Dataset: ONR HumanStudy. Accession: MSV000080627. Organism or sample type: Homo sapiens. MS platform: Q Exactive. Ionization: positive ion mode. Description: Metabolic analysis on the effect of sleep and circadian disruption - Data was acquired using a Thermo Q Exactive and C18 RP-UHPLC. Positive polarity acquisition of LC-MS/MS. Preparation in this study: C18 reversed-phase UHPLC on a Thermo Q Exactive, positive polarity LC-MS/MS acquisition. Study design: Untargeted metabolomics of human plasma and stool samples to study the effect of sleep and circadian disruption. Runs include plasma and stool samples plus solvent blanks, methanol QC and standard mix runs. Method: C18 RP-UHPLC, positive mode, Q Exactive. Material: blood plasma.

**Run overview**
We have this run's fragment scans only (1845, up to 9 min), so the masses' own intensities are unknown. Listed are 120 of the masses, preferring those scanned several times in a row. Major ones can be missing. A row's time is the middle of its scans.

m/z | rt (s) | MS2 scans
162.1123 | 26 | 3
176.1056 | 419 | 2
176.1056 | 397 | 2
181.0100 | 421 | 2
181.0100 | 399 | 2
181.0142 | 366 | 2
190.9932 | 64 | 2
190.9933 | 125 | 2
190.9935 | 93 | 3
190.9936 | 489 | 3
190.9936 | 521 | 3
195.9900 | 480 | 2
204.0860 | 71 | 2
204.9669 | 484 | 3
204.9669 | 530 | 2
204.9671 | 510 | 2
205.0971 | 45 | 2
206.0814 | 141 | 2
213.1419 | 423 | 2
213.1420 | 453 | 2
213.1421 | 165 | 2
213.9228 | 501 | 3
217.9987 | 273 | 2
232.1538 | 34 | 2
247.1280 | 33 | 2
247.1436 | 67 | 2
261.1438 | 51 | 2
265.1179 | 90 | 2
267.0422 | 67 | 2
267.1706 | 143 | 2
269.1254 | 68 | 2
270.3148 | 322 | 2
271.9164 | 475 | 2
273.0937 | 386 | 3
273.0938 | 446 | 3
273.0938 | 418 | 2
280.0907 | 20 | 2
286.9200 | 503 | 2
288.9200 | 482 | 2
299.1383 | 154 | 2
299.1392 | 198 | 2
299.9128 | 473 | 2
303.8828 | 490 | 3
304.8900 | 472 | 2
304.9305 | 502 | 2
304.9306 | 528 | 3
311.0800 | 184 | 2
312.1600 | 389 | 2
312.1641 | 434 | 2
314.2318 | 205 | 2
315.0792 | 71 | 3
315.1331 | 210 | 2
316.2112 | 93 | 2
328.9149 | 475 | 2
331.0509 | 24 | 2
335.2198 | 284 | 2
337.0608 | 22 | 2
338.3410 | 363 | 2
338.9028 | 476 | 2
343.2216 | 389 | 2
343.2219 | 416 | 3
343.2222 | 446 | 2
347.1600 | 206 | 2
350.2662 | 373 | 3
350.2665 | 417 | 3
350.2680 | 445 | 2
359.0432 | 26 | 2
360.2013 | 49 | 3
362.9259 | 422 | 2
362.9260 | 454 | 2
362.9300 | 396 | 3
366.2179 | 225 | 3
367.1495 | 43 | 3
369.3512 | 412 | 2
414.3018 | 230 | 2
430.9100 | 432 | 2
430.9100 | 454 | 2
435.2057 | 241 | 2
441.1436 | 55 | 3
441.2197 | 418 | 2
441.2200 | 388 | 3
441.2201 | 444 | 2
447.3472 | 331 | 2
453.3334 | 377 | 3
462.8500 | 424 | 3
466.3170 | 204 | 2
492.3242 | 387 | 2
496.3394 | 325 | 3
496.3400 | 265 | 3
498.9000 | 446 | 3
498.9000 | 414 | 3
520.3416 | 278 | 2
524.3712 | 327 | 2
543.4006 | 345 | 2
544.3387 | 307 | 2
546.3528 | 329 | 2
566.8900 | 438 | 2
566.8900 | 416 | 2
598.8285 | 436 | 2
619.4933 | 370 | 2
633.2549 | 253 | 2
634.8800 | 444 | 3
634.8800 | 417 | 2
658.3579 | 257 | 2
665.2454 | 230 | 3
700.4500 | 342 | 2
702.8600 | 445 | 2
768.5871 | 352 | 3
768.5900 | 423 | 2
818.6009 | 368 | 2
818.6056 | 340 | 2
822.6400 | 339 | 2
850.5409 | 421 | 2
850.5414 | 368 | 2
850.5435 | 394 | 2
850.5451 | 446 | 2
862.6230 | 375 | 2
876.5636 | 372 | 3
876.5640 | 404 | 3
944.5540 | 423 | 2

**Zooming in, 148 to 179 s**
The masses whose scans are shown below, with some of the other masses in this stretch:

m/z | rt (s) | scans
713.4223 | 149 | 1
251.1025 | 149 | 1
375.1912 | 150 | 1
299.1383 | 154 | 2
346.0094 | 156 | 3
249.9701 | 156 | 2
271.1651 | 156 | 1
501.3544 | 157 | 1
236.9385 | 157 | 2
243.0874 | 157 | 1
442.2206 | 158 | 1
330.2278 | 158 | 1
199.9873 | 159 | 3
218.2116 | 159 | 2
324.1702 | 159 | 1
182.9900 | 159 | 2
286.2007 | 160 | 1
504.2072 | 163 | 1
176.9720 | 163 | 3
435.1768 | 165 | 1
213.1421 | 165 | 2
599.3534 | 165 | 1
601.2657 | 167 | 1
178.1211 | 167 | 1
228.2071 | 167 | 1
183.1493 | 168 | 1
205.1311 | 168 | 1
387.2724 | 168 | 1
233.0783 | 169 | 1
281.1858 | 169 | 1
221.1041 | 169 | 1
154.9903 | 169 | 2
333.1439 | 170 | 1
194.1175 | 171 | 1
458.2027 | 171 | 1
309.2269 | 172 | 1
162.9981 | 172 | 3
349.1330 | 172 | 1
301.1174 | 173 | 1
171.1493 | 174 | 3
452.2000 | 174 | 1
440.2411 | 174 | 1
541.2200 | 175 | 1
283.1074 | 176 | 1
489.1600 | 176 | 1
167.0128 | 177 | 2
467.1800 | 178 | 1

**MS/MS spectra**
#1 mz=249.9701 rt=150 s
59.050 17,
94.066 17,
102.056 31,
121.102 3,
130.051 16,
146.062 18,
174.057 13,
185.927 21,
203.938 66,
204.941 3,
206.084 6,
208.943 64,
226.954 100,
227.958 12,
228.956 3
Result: Likely inorganic or metal-containing ion. This scan alone may not settle the call. Confidence 0.78.

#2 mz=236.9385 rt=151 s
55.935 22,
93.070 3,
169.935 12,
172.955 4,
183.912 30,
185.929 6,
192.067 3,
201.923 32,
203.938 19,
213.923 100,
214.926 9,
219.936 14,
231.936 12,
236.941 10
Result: Likely inorganic or metal-containing ion. Confidence 0.80.

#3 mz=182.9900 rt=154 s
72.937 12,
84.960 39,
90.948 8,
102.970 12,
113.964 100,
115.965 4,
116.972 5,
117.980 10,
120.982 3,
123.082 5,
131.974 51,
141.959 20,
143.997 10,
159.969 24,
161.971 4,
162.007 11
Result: Likely inorganic or metal-containing ion. Confidence 0.80.

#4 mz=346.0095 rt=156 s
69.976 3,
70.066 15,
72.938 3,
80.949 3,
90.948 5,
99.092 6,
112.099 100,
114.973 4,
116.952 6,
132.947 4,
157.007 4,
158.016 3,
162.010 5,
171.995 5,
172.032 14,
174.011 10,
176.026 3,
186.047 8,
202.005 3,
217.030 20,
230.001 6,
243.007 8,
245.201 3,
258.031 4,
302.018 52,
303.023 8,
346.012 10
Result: Likely iron adduct ion: FeC10H14N2O8+. This scan alone may not settle the call. Confidence 0.66.

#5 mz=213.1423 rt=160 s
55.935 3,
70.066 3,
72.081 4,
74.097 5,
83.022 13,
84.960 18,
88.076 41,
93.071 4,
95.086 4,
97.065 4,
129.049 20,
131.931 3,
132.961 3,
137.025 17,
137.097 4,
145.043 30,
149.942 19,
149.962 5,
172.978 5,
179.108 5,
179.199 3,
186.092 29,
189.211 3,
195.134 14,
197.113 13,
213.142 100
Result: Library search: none. Formula: undetermined. By mass alone: 95.086 C7H11+, 93.071 C7H9+, 74.097 C4H12N+, 72.081 C4H10N+, 70.066 C4H8N+.

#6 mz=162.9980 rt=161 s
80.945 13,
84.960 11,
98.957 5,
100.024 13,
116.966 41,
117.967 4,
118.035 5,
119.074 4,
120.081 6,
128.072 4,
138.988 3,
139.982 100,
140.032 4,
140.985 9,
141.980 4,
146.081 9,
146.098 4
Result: Likely inorganic or metal-containing ion. This scan alone may not settle the call. Confidence 0.78.

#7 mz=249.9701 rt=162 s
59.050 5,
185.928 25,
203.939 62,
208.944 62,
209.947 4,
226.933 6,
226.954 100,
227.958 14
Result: Likely inorganic or metal-containing ion. Confidence 0.80.

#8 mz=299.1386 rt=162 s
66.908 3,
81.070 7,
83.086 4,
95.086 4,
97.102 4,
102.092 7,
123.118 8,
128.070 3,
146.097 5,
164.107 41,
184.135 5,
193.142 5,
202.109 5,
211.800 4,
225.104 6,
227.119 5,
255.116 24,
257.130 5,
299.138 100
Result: Best ion formula, uncertain: C17H19N2O3+. This scan alone may not settle the call. Confidence 0.88.
Peak assignments: 81.070 C6H9+; 83.086 C6H11+; 95.086 C7H11+; 97.102 C7H13+; 102.092 C5H12NO+; 123.118 C9H15+; 128.070 C6H10NO2+; 146.097 C10H12N+; 164.107 C10H14NO+; 202.109 C12H14N2O+•; 299.138 C17H19N2O3+ (precursor)

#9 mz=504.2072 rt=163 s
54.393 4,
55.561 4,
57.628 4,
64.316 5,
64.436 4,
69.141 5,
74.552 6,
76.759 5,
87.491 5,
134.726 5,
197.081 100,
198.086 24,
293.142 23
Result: The ion is C22H34NO12+. Confidence 0.99.
Peak assignments: 197.081 C10H13O4+; 293.142 C19H19NO2+•

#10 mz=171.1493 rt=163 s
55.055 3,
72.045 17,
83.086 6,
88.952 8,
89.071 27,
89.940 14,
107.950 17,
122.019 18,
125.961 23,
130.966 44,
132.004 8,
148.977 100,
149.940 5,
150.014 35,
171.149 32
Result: Best ion formula, uncertain: C9H19N2O+. This scan alone may not settle the call. Some main peaks are unassigned, so the spectrum may be mixed.

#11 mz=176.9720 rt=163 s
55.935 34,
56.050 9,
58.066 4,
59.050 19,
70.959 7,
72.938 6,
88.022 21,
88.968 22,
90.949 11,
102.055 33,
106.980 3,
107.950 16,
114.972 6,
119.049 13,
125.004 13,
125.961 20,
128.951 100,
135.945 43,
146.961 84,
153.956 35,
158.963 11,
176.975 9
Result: Likely inorganic or metal-containing ion. Confidence 0.80.

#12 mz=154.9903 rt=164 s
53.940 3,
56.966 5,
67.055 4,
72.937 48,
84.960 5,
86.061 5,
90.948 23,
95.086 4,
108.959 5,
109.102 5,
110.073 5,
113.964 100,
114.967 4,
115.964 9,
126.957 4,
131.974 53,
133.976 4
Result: Likely inorganic or metal-containing ion. Confidence 0.80.

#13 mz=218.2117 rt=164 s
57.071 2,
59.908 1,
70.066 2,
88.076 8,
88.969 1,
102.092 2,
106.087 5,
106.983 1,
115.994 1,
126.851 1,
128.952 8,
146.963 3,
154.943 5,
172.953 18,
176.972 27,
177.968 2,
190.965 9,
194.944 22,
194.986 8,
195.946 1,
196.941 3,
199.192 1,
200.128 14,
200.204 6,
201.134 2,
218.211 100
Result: The ion is C12H28NO2+. This scan alone may not settle the call.

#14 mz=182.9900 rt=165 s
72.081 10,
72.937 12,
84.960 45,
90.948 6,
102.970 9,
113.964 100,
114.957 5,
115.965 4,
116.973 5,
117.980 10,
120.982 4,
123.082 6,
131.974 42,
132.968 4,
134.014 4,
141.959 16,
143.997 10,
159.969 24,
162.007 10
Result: Likely inorganic or metal-containing ion. Confidence 0.80.

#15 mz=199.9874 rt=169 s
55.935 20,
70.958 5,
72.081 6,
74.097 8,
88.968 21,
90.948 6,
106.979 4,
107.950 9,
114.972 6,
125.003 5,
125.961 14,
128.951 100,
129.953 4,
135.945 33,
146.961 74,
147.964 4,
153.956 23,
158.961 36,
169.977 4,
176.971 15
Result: Likely inorganic or metal-containing ion. Confidence 0.80.

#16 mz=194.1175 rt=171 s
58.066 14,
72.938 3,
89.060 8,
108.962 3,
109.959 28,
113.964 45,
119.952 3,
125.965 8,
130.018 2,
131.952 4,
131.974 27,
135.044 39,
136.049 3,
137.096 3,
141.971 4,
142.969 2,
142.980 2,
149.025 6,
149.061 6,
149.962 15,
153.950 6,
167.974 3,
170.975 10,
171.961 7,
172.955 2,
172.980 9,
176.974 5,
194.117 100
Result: Best ion formula, uncertain: C11H16NO2+.

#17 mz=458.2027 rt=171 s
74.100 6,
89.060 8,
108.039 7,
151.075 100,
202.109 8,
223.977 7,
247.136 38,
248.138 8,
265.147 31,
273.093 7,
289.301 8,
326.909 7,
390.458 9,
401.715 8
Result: The ion is C21H32NO10+. This scan alone may not settle the call. Confidence 0.97.
Peak assignments: 89.060 C4H9O2+; 151.075 C9H11O2+; 247.136 C18H17N+•; 265.147 C18H19NO+•

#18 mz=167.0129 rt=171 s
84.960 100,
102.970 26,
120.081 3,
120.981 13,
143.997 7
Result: Likely inorganic or metal-containing ion. Confidence 0.80.

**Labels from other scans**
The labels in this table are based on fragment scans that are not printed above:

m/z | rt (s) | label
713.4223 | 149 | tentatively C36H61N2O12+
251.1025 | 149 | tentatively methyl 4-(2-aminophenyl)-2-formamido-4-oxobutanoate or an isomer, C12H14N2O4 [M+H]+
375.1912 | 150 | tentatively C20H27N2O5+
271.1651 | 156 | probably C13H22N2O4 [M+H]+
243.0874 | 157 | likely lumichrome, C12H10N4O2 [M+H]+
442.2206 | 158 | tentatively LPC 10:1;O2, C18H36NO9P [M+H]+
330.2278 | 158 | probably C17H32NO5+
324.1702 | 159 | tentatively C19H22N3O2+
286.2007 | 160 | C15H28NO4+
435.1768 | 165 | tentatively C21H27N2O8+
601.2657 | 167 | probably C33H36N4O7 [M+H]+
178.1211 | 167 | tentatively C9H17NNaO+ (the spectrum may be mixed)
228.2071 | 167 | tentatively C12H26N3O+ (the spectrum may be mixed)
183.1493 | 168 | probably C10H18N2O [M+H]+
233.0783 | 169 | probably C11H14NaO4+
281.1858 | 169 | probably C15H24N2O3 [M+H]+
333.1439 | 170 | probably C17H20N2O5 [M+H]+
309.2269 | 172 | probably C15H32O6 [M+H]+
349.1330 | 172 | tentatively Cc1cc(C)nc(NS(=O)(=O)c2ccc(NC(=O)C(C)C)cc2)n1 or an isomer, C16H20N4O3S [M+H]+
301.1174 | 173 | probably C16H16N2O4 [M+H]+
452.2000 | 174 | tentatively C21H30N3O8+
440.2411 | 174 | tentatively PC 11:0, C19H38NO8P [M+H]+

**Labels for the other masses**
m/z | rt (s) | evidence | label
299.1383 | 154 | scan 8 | tentatively C17H19N2O3+
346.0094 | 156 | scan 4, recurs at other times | probably an iron adduct ion (perhaps background, or a peak's tail)
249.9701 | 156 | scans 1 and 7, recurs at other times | probably an inorganic or metal-containing ion (perhaps background, or a peak's tail)
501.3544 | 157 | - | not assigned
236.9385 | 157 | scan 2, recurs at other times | probably an inorganic or metal-containing ion (perhaps background, or a peak's tail)
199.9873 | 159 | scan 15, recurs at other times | probably an inorganic or metal-containing ion (perhaps background, or a peak's tail)
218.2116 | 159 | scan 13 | probably C12H28NO2+
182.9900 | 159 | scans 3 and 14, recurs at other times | probably an inorganic or metal-containing ion (perhaps background, or a peak's tail)
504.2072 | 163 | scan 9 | C22H34NO12+
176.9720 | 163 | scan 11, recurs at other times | probably an inorganic or metal-containing ion (perhaps background, or a peak's tail)
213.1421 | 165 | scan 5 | not assigned
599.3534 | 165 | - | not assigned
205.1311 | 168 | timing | probably [M+Na]+ of the molecule that gives 183.1493 (C10H18N2O)
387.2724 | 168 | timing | probably [2M+Na]+ of the molecule that gives 183.1493 (C10H18N2O)
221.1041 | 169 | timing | probably [M+K]+ of the molecule that gives 183.1493 (C10H18N2O)
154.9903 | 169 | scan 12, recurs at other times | probably an inorganic or metal-containing ion (perhaps background, or a peak's tail)
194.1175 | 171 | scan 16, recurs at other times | tentatively C11H16NO2+ (perhaps background, or a peak's tail)
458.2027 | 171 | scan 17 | probably C21H32NO10+
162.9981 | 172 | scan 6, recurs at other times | probably an inorganic or metal-containing ion (perhaps background, or a peak's tail)
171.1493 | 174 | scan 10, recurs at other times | tentatively C9H19N2O+ (the spectrum may be mixed) (perhaps background, or a peak's tail)
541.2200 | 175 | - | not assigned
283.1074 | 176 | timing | probably [M+H-H2O]+ of the molecule that gives 301.1174 (C16H16N2O4)
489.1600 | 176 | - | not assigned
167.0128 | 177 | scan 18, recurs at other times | probably an inorganic or metal-containing ion (perhaps background, or a peak's tail)
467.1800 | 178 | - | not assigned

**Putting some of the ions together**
- At 168 s, 4 masses probably come from one molecule, C10H18N2O: 183.1493 [M+H]+, 205.1311 [M+Na]+, 221.1041 [M+K]+ and 387.2724 [2M+Na]+.
- At 173 s, 2 masses probably come from one molecule, C16H16N2O4: 301.1174 [M+H]+ and 283.1074 [M+H-H2O]+.